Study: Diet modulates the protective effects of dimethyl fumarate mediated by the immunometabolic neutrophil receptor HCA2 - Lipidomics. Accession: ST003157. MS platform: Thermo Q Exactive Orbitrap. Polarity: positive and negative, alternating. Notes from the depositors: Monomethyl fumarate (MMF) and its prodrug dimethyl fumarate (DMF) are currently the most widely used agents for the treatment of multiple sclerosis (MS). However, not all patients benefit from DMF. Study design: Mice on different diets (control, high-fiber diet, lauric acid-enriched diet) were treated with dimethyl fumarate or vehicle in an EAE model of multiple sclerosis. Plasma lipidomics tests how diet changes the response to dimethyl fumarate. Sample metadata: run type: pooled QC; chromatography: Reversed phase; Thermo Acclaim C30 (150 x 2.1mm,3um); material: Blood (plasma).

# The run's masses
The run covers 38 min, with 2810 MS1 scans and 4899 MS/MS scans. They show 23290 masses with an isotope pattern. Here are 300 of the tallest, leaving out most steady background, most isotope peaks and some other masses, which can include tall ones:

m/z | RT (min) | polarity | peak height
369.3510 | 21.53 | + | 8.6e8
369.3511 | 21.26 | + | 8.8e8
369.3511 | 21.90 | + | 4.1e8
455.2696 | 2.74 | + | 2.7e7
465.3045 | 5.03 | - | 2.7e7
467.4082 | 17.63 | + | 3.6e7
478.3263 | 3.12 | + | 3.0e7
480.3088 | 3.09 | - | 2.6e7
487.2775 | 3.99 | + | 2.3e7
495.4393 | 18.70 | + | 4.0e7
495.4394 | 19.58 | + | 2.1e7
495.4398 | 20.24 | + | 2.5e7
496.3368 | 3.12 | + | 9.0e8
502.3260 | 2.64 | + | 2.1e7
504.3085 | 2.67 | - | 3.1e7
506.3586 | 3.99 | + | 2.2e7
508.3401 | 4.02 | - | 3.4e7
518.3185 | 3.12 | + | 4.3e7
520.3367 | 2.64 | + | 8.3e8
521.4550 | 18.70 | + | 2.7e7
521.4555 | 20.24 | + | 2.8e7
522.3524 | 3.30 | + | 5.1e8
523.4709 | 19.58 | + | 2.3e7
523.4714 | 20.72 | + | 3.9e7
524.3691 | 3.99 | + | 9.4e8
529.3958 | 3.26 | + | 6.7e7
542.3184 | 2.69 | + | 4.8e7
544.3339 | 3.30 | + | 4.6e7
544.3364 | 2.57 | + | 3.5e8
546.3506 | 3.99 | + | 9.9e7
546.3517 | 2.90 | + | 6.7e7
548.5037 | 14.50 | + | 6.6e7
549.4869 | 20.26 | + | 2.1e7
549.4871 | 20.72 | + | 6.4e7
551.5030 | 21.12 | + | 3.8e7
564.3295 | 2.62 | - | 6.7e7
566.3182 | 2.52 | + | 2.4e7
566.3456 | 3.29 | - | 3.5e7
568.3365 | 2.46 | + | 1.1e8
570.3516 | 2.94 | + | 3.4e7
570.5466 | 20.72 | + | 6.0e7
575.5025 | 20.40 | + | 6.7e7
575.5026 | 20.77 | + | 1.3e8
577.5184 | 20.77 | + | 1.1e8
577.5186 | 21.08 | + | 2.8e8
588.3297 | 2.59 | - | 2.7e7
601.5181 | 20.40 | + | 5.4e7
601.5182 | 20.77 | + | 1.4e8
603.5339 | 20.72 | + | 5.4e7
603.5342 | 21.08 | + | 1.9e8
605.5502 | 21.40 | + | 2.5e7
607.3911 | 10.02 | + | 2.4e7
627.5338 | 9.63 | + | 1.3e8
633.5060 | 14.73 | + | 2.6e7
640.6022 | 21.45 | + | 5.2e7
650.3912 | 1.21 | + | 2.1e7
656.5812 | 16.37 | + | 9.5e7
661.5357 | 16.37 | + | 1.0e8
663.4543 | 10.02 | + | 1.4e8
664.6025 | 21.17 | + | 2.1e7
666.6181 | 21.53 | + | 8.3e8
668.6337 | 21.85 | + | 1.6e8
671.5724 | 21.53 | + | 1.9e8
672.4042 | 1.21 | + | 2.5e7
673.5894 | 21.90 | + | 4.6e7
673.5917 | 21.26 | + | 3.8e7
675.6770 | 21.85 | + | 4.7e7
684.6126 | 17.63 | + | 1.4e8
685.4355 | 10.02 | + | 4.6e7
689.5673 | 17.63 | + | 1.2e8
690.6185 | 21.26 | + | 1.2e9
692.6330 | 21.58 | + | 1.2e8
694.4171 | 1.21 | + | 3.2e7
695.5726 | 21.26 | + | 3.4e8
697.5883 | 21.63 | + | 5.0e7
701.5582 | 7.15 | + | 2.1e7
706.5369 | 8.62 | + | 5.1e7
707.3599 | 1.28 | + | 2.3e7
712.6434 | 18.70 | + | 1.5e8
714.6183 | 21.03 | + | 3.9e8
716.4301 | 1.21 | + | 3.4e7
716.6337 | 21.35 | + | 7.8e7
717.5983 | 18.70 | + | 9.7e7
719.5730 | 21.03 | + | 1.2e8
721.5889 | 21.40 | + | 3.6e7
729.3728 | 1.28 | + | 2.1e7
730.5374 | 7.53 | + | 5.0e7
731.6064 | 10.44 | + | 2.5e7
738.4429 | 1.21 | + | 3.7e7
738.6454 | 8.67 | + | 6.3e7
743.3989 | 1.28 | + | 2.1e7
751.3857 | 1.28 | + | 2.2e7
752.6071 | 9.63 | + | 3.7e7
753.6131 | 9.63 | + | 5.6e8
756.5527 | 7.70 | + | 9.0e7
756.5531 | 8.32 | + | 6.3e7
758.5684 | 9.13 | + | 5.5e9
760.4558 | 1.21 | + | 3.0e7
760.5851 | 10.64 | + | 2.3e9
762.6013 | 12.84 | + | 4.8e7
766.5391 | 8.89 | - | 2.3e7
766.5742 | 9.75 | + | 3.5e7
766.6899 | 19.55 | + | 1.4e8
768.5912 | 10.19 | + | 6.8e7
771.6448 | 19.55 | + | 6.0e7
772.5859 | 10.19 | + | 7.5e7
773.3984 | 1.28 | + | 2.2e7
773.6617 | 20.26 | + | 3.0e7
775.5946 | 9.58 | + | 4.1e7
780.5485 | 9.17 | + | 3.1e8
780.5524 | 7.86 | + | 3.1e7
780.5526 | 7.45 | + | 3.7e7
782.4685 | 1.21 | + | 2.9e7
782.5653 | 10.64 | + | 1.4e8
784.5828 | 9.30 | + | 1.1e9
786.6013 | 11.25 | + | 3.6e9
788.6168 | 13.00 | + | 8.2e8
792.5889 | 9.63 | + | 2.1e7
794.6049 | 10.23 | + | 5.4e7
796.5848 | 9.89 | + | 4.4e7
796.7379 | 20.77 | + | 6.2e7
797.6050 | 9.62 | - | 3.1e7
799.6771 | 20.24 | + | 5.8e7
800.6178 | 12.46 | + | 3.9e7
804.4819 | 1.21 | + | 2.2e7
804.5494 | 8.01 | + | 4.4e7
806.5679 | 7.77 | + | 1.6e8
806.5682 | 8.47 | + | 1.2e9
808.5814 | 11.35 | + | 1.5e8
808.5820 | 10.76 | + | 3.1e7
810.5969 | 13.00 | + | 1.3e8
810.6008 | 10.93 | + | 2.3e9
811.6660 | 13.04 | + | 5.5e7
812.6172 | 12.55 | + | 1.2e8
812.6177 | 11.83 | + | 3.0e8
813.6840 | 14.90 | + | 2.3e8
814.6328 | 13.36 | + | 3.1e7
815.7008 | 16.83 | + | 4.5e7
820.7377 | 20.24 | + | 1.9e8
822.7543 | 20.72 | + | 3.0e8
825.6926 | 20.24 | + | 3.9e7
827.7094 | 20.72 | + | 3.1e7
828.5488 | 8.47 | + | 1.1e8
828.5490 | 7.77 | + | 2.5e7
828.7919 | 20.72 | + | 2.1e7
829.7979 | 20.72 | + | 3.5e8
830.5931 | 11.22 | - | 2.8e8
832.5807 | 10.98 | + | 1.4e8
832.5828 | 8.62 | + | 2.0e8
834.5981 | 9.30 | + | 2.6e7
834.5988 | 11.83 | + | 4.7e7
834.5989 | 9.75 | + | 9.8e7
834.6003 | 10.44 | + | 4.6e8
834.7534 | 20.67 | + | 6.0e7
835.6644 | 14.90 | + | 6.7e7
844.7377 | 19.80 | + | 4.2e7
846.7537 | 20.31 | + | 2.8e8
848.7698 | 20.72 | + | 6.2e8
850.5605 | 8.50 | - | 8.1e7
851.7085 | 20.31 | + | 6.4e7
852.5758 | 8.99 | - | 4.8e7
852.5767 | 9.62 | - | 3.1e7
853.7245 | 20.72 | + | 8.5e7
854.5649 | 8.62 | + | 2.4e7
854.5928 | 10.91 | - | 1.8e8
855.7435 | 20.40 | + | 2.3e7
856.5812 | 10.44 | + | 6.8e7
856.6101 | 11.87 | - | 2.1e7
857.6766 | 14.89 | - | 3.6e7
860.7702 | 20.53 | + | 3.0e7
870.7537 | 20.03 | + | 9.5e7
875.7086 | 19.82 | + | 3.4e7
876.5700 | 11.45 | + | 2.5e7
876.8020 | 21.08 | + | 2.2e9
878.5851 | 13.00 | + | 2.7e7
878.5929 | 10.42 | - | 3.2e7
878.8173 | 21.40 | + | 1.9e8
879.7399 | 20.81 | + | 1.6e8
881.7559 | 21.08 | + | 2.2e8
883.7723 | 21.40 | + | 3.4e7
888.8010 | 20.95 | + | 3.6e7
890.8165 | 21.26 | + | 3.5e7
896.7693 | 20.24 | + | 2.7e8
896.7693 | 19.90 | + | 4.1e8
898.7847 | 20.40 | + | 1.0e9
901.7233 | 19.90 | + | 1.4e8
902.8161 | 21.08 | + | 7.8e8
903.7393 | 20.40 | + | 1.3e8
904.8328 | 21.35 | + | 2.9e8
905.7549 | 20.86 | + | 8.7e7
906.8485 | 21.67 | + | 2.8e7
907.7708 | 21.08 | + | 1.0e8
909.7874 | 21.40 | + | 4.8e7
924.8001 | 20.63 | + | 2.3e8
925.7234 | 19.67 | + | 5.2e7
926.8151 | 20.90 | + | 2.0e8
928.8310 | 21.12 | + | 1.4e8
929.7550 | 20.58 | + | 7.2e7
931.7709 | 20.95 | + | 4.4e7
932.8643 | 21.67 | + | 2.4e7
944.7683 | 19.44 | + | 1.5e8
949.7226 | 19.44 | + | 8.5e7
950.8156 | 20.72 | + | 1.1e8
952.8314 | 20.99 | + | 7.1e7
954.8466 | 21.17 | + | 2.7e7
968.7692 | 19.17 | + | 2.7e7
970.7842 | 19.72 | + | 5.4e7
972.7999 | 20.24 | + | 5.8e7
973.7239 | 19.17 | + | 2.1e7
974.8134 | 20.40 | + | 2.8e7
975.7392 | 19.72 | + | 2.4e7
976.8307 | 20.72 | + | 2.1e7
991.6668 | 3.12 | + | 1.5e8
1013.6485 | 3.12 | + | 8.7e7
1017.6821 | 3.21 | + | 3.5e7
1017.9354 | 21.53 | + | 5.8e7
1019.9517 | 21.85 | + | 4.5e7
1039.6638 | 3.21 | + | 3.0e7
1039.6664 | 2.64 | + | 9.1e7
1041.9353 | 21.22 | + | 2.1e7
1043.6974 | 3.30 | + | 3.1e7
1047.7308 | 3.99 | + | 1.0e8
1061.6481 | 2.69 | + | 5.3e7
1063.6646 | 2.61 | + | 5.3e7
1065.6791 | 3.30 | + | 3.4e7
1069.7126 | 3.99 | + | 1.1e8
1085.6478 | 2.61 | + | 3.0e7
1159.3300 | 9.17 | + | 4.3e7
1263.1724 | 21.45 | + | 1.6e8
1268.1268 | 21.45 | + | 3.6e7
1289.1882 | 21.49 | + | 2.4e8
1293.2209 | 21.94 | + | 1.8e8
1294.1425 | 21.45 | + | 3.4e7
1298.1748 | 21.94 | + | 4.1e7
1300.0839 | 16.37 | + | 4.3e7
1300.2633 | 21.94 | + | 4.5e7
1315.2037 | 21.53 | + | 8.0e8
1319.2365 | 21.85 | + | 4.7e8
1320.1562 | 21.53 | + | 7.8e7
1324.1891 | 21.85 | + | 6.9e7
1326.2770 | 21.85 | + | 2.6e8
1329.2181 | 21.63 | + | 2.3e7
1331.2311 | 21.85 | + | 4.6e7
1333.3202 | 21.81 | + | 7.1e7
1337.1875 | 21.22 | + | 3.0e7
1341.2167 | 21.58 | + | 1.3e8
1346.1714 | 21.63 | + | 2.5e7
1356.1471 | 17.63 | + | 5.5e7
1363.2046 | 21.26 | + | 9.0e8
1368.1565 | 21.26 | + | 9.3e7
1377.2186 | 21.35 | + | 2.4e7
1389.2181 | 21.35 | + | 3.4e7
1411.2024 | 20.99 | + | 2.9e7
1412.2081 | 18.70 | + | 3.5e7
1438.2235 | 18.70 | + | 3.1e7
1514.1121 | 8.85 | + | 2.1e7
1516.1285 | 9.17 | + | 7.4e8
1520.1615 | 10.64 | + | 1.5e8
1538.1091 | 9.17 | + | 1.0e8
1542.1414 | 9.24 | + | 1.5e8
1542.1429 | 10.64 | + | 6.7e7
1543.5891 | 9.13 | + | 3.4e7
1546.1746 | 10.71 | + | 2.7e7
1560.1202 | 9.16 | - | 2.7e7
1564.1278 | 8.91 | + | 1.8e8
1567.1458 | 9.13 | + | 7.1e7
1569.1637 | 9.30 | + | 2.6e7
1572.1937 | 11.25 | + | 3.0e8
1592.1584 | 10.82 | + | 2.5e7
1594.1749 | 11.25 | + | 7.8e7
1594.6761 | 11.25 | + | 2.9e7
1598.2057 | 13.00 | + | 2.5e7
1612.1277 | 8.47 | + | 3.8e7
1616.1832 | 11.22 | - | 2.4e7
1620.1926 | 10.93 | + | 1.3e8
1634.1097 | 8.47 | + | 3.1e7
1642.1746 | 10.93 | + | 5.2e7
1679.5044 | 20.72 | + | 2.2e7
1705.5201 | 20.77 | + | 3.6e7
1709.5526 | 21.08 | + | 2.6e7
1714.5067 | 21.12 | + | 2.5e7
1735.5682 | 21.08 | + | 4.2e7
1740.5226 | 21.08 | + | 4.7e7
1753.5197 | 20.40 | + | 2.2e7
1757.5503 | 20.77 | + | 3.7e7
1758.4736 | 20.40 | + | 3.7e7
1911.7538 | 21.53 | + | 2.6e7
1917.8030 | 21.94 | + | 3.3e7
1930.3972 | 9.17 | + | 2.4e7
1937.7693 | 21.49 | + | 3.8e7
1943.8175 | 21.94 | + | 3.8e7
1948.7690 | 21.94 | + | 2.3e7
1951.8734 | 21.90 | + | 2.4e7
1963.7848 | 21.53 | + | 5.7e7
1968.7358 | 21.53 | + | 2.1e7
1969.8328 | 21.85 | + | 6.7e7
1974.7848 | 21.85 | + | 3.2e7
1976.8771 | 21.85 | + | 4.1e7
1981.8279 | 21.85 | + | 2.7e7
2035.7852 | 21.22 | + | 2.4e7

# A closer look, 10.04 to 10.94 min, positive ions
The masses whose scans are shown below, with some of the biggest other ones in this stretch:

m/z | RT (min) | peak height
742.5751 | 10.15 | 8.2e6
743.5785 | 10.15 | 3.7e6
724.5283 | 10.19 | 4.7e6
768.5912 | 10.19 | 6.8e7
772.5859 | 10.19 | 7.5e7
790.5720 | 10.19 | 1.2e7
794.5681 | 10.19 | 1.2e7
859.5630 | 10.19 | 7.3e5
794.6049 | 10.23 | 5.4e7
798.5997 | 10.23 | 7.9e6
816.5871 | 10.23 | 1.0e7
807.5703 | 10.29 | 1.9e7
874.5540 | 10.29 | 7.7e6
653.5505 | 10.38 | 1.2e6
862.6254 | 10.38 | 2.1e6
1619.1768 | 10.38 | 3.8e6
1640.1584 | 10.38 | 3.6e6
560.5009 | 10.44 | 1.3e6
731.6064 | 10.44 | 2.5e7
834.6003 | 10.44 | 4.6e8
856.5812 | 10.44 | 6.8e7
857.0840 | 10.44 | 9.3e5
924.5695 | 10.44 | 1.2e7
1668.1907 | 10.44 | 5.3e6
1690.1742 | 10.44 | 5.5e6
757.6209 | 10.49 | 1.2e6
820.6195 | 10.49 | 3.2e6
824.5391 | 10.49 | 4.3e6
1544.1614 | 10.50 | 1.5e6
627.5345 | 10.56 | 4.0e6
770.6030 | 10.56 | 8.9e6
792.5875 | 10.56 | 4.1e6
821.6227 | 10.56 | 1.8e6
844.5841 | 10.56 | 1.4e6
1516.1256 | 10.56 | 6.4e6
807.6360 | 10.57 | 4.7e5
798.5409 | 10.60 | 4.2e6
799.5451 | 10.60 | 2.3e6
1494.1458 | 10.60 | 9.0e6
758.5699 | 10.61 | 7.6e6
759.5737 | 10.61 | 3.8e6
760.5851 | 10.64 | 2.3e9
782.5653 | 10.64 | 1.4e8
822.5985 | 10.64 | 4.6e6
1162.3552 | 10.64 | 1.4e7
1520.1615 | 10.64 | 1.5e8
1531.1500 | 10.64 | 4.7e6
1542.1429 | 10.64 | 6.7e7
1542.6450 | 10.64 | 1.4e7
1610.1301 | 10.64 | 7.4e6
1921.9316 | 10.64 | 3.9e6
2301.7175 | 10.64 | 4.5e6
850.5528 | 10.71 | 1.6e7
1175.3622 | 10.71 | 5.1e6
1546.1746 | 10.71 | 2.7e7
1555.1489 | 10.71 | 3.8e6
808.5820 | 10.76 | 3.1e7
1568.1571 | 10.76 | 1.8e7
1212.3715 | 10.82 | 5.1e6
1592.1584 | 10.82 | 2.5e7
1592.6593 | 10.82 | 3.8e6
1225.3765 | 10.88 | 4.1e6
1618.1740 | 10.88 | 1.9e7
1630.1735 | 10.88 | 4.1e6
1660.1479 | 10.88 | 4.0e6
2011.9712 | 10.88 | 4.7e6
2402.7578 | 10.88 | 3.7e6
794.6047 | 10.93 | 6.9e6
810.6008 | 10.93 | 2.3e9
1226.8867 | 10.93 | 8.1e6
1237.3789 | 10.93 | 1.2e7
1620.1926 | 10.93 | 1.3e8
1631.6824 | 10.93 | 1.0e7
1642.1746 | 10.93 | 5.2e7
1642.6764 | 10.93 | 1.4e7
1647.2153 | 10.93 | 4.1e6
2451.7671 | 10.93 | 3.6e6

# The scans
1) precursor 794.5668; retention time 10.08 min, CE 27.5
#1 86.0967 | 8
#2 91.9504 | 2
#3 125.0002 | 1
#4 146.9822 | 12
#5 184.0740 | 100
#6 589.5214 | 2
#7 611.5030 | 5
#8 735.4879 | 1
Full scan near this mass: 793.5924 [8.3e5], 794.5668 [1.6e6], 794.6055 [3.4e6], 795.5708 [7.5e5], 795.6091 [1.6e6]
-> C45H81NO8P+; most likely C45H80NO8P as [M+H]+. No structure assigned. Class: Glycerophospholipids. A better scan would help confirm this. The spectrum may be mixed.

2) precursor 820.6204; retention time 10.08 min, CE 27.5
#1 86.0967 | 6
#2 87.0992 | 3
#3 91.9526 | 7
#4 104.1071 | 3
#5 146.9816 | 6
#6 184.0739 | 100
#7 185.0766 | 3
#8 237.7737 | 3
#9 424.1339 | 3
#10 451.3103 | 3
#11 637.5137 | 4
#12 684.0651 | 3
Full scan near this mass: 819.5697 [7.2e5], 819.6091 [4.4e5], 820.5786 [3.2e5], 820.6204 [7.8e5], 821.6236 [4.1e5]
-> C48H87NO7P+; most likely C48H86NO7P as [M+H]+. No structure assigned. Class: Glycerophospholipids.

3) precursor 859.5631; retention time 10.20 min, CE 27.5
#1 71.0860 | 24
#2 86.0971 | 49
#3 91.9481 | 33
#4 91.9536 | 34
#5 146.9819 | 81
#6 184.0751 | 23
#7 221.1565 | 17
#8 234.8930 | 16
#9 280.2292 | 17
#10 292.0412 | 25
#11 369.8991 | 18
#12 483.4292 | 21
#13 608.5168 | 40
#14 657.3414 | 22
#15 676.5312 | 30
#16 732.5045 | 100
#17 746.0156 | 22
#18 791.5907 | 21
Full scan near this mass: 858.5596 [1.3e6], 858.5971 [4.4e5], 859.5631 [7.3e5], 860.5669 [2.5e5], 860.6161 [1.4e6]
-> No confident formula. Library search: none.

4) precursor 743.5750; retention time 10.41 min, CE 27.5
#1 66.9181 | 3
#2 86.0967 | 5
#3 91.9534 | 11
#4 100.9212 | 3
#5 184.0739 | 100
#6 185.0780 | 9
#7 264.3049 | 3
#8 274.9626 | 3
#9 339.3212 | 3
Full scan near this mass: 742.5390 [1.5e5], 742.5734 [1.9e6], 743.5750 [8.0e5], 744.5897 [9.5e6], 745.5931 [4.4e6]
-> Tentatively the lipid PC O-34:3 (C42H80NO7P, [M+H]+). The selected precursor is its M+1 isotope peak.

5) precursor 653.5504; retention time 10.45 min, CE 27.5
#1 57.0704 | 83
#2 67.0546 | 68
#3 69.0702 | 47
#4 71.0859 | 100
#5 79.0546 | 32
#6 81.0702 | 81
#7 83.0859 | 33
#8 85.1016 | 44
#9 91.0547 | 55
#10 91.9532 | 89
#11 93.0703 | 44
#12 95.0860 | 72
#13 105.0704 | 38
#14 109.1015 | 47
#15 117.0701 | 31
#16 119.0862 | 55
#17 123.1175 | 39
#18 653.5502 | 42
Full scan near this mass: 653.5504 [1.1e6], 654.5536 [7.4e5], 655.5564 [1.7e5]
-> C43H73O4+; most likely C43H74O5 as [M+H-H2O]+. No structure assigned. Class: Glycerolipids.

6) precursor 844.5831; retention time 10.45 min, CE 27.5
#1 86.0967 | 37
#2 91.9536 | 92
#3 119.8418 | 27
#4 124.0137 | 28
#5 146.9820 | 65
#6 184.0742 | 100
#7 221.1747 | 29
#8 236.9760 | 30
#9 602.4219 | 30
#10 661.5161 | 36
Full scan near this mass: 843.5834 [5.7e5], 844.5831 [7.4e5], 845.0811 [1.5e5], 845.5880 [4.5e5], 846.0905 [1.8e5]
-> Tentative composition C47H84NNaO8P+. Class: Glycerophospholipids. Another ion of the same compound would help confirm this.

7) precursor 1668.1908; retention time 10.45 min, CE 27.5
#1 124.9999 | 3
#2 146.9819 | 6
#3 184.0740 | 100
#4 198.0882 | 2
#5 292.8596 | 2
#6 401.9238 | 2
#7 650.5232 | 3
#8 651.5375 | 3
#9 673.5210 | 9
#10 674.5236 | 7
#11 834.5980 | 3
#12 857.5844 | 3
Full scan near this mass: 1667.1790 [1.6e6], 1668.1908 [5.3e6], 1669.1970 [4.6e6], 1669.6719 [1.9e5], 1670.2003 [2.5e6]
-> Lipid PC 40:6 (C48H84NO8P, [2M+H]+); chains and positions are not fixed. Another ion of the same compound would help confirm this.

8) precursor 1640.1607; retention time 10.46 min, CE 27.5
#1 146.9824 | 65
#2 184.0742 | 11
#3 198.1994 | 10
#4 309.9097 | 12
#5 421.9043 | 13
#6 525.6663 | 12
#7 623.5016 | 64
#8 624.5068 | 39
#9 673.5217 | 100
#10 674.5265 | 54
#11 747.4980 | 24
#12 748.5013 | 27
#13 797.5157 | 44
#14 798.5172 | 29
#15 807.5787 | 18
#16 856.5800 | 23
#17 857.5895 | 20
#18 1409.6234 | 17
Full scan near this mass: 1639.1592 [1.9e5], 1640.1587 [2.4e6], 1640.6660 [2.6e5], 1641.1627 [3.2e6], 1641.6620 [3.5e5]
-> Tentative composition C94H165N2O16P2+. Another ion of the same compound would help confirm this. Much of the strong signal is not assigned to this ion.

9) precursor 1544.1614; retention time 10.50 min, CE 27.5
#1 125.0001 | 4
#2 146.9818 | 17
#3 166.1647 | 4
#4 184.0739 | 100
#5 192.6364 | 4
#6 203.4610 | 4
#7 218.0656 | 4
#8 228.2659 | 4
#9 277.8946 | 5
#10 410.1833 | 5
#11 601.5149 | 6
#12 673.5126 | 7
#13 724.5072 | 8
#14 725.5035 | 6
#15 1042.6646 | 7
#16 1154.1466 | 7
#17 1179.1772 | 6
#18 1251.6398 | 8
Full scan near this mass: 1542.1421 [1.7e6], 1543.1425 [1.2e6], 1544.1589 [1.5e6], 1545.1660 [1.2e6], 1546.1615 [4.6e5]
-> Tentative composition C86H165N2O16P2+.

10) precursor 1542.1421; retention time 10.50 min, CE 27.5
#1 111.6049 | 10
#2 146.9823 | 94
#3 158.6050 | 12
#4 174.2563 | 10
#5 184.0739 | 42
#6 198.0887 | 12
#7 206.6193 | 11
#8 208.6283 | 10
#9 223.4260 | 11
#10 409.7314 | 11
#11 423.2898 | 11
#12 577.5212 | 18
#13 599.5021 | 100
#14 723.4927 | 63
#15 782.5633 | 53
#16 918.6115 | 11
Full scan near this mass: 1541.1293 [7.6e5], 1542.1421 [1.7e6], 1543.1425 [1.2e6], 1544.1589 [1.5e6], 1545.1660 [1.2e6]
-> The ion is C84H164N2NaO16P2+. Another ion of the same compound would help confirm this. Much of the strong signal is not assigned to this ion.

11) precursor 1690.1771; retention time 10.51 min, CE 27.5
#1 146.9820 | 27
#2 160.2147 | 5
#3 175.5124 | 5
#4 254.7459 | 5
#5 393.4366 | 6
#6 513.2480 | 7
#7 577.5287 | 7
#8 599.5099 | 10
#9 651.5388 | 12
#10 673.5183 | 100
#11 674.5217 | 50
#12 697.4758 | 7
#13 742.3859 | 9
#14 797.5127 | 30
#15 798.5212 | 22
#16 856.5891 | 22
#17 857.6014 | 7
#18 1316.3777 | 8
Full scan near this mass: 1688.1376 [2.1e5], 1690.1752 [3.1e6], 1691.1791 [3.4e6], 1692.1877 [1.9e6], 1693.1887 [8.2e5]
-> Elutes with scan 7, and together they fit one molecule, C48H84NO8P, as [2M+H]+ there and [2M+Na]+ here. So this ion is probably C96H168N2NaO16P2+.

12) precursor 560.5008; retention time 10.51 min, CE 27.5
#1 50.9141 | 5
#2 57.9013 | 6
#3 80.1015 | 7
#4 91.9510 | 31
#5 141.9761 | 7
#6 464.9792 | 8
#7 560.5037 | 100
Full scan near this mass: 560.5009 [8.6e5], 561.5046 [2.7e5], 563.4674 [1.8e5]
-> Reads as inorganic or metal-containing ion.

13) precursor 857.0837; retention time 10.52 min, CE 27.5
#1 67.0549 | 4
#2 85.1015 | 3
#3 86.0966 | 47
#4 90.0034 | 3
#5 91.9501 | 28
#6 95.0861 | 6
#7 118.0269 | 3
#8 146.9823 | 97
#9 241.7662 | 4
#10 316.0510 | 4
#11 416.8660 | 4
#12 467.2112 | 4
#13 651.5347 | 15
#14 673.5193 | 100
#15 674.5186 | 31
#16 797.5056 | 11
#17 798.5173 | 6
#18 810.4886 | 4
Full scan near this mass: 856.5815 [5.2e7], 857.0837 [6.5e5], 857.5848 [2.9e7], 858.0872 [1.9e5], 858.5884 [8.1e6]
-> No confident formula. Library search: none.

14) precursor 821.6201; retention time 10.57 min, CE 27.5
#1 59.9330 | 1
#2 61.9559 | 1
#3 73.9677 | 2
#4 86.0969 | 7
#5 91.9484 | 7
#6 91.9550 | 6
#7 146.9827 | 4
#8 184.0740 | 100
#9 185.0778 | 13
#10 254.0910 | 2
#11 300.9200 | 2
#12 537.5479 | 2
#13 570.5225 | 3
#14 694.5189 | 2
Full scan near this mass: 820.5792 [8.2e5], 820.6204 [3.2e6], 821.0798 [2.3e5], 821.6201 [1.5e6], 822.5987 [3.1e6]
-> Probably PC O-40:6, C48H86NO7P, as [M+H]+. The selected precursor is its M+1 isotope peak.

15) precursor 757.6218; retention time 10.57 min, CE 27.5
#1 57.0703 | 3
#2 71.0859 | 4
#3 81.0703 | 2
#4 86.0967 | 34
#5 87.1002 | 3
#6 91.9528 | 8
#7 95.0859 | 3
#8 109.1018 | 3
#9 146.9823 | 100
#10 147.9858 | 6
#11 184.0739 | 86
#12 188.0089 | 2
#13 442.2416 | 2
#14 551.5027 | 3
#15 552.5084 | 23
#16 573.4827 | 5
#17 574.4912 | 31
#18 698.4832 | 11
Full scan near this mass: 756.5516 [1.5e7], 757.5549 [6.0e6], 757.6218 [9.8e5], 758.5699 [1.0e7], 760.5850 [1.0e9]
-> The ion is C43H86N2O6P+. Class: Sphingolipids. The spectrum may be mixed.

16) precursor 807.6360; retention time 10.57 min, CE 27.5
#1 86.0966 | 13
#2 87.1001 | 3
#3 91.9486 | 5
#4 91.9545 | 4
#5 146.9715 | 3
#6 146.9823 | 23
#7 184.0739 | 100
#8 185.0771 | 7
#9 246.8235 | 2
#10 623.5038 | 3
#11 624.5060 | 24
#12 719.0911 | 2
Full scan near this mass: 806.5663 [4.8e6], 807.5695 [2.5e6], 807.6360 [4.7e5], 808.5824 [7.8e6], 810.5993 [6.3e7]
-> Tentatively the lipid SM 42:5;O2 (C47H87N2O6P, [M+H]+). The spectrum may be mixed.

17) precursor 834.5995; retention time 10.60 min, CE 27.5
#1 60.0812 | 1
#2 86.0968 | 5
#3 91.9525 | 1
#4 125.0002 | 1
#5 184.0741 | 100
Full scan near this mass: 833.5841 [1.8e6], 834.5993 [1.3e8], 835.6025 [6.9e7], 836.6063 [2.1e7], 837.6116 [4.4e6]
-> Appears at about the same time as scan 7, and the two masses fit one molecule, C48H84NO8P, as [2M+H]+ there and [M+H]+ here. Fragments are those of a phosphatidylcholine. Mass fits PC 40:6, C48H84NO8P, as [M+H]+.

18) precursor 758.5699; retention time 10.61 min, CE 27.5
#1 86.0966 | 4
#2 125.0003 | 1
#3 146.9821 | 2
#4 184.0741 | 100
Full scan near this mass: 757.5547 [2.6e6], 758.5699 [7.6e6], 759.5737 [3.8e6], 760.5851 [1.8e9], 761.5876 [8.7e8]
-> Lipid PC 34:2 (C42H80NO8P, [M+H]+); chains and positions are not fixed.

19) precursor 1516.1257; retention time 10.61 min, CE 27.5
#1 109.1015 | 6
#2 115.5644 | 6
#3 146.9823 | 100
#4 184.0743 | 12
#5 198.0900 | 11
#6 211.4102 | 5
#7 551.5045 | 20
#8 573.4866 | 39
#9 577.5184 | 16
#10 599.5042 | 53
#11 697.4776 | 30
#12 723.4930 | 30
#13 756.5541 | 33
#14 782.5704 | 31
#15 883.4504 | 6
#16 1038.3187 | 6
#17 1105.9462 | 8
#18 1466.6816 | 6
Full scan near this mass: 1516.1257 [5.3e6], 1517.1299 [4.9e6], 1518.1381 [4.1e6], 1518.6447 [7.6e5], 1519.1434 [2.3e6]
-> Tentative composition C84H161N2O16P2+. Another ion of the same compound would help confirm this. Much of the strong signal is not assigned to this ion.

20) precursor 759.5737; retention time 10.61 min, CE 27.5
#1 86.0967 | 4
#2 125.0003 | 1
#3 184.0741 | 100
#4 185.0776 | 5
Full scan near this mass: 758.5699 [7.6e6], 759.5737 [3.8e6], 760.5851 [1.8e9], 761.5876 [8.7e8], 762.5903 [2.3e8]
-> Lipid PC 34:2 (C42H80NO8P, [M+H]+); chains and positions are not fixed. The selected precursor is its M+1 isotope peak.

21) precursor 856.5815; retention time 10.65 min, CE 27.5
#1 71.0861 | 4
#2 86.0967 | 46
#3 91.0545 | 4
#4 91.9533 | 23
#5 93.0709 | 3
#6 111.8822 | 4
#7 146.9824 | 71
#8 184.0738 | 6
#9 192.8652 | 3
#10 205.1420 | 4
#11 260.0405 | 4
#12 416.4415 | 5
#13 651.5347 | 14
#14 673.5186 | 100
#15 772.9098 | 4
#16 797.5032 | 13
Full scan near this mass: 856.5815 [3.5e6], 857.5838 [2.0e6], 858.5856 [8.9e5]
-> C48H84NNaO8P+; most likely C48H84NO8P as [M+Na]+. No structure assigned. Class: Glycerophospholipids.

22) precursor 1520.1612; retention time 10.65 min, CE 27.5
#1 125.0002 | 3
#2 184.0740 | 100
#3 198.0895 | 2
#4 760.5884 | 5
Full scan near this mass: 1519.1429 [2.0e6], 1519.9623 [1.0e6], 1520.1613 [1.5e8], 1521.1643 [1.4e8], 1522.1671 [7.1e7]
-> Probably PC 34:1, C42H82NO8P, as [2M+H]+. Another ion of the same compound would help confirm this.

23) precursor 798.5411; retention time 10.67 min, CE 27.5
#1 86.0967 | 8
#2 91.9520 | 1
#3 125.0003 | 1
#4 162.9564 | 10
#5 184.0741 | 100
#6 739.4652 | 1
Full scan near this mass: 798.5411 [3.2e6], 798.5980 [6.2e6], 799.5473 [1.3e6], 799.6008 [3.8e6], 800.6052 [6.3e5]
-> Comes out with scan 22, and together they fit one molecule, C42H82NO8P, as [2M+H]+ there and [M+K]+ here. The ion is then C42H82KNO8P+.

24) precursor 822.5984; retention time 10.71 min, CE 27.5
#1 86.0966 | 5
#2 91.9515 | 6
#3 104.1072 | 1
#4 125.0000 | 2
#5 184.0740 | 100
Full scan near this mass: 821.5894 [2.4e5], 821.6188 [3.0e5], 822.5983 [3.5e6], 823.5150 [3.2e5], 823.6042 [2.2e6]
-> The ion is C47H85NO8P+. Class: Glycerophospholipids.

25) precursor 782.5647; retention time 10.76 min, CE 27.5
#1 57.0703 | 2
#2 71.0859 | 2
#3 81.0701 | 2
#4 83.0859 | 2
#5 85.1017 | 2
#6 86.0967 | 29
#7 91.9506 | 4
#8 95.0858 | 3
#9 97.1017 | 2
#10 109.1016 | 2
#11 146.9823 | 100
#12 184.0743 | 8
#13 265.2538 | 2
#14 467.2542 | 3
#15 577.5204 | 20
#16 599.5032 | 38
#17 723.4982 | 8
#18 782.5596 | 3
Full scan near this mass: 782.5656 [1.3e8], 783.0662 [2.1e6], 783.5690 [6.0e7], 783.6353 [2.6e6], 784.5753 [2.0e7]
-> Lipid PC 34:1 (C42H82NO8P, [M+Na]+); chains and positions are not fixed.

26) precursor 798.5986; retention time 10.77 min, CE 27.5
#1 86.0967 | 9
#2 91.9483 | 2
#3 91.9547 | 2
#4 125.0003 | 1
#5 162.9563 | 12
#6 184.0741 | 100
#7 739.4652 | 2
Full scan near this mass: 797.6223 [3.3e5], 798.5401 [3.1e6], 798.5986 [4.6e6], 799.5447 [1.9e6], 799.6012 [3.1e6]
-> The ion is C45H85NO8P+. Class: Glycerophospholipids.

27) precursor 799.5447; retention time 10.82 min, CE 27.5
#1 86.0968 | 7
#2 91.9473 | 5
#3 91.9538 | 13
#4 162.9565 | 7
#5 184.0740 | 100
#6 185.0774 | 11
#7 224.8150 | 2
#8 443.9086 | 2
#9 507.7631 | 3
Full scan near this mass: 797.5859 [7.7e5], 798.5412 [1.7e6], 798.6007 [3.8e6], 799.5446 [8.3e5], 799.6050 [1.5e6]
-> Tentatively the lipid PC O-34:2;O (C42H82NO8P, [M+K]+). The selected precursor is its M+1 isotope peak. The spectrum may be mixed.

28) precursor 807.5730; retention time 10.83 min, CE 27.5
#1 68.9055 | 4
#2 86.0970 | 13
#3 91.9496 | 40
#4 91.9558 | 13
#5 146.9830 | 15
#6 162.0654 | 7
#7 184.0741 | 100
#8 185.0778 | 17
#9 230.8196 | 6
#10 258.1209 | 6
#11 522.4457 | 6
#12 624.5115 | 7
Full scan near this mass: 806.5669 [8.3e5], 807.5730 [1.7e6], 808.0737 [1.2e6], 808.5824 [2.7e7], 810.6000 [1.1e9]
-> Probably PC 38:6, C46H80NO8P, as [M+H]+. The selected precursor is its M+1 isotope peak.

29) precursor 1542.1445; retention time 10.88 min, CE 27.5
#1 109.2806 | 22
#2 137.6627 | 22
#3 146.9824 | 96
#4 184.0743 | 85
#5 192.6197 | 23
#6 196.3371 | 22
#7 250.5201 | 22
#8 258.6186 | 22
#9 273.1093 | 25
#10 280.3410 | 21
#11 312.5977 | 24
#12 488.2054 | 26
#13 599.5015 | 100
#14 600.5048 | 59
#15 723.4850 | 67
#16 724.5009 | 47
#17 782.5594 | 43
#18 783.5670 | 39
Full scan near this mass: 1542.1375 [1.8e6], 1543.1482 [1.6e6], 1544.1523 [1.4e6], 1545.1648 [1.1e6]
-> This mass peaks at the same time as that of scan 22, and together they fit one molecule, C42H82NO8P, as [2M+H]+ there and [2M+Na]+ here. So this ion is probably C84H164N2NaO16P2+.

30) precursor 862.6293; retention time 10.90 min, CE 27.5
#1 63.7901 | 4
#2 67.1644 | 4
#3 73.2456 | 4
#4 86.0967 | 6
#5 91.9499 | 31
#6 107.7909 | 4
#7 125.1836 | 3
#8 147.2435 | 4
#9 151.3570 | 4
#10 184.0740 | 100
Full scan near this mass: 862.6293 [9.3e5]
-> Tentative composition C50H89NO8P+. Class: Glycerophospholipids.

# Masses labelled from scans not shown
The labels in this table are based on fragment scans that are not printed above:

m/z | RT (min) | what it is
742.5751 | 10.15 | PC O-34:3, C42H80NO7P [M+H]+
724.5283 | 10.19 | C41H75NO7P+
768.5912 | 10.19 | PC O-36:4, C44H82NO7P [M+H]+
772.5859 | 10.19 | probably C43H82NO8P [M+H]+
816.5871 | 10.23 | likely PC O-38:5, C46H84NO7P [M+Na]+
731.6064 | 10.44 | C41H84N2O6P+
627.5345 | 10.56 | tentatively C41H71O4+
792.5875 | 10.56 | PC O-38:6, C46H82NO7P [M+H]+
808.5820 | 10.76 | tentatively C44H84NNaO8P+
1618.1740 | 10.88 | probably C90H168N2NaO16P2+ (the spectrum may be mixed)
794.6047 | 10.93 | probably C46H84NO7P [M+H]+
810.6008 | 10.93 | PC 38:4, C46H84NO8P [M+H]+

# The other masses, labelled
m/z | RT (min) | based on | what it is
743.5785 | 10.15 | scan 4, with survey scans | probably an isotope peak of 742.5751
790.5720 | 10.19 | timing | probably [M+Na]+ of the molecule that gives 768.5912 (PC O-36:4)
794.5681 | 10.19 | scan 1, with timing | probably C45H80NO8P [M+H]+ (the spectrum may be mixed), though it may just be [M+Na]+ of the molecule that gives 772.5859 (C43H82NO8P)
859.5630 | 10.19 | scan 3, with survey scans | probably an isotope peak of 858.5593
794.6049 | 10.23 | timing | probably [M+H]+ of the molecule that gives 816.5871 (likely PC O-38:5)
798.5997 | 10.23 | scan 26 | C45H85NO8P+
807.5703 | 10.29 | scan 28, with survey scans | probably an isotope peak of 806.5669
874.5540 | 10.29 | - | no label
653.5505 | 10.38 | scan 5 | probably C43H74O5 [M+H-H2O]+
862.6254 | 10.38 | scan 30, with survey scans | probably an isotope peak of 860.6155, and not the ion that its scan alone suggests
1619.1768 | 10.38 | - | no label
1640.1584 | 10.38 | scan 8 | tentatively C94H165N2O16P2+ (the spectrum may be mixed)
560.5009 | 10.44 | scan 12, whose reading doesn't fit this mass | no label
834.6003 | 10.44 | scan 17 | PC 40:6, C48H84NO8P [M+H]+
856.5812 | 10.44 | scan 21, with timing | probably [M+Na]+ of the molecule that gives 834.6003 (PC 40:6)
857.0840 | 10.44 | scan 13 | no label
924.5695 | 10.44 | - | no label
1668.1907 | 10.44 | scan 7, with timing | probably [2M+H]+ of the molecule that gives 834.6003 (PC 40:6)
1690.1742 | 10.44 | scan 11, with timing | probably [2M+Na]+ of the molecule that gives 834.6003 (PC 40:6)
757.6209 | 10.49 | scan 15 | C43H86N2O6P+ (the spectrum may be mixed)
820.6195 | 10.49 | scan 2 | probably C48H86NO7P [M+H]+
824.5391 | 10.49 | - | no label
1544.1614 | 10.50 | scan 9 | tentatively C86H165N2O16P2+
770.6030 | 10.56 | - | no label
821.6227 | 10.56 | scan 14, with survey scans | probably an isotope peak of 820.6195
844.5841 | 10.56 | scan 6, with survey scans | probably an isotope peak of 843.5830, and not the ion that its scan alone suggests
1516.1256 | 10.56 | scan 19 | tentatively C84H161N2O16P2+ (the spectrum may be mixed)
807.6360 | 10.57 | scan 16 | tentatively SM 42:5;O2, C47H87N2O6P [M+H]+ (the spectrum may be mixed)
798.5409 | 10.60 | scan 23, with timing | probably [M+K]+ of the molecule that gives 782.5653 (PC 34:1)
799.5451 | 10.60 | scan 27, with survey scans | probably an isotope peak of 798.5409
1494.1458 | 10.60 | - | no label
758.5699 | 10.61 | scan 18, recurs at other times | PC 34:2, C42H80NO8P [M+H]+ (perhaps background, or a peak's tail)
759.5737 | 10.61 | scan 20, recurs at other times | perhaps an isotope peak of C42H81NO8P+ (perhaps background, or a peak's tail)
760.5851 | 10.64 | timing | probably [M+H]+ of the molecule that gives 782.5653 (PC 34:1)
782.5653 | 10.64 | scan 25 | PC 34:1, C42H82NO8P [M+Na]+
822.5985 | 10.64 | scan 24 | C47H85NO8P+
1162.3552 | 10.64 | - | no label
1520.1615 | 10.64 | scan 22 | likely PC 34:1, C42H82NO8P [2M+H]+
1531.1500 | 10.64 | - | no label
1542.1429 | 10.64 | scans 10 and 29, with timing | probably [2M+Na]+ of the molecule that gives 782.5653 (PC 34:1)
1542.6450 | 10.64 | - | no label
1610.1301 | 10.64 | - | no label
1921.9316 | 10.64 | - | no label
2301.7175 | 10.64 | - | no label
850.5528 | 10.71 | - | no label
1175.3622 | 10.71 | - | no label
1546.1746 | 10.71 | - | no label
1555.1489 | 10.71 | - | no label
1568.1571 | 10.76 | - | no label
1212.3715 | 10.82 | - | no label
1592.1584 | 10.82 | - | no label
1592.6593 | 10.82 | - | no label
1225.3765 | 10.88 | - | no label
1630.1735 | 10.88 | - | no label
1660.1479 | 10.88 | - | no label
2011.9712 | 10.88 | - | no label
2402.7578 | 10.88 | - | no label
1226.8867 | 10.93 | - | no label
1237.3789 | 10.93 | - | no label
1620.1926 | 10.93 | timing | probably [2M+H]+ of the molecule that gives 810.6008 (PC 38:4)
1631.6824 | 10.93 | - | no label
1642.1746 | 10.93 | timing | probably [2M+Na]+ of the molecule that gives 810.6008 (PC 38:4)
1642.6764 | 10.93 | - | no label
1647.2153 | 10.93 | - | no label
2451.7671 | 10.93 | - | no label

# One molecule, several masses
- At 10.19 min, 2 masses probably come from one molecule, PC O-36:4 (C44H82NO7P): 768.5912 [M+H]+ and 790.5720 [M+Na]+.
- At 10.23 min, 2 masses probably come from one molecule, likely PC O-38:5 (C46H84NO7P): 816.5871 [M+Na]+ and 794.6049 [M+H]+.
- At 10.44 min, 4 masses probably come from one molecule, PC 40:6 (C48H84NO8P): 834.6003 [M+H]+, 856.5812 [M+Na]+, 1668.1907 [2M+H]+ and 1690.1742 [2M+Na]+.
- At 10.64 min, 4 masses probably come from one molecule, PC 34:1 (C42H82NO8P): 782.5653 [M+Na]+, 760.5851 [M+H]+, 798.5409 [M+K]+ and 1542.1429 [2M+Na]+.
- At 10.93 min, 3 masses probably come from one molecule, PC 38:4 (C46H84NO8P): 810.6008 [M+H]+, 1620.1926 [2M+H]+ and 1642.1746 [2M+Na]+.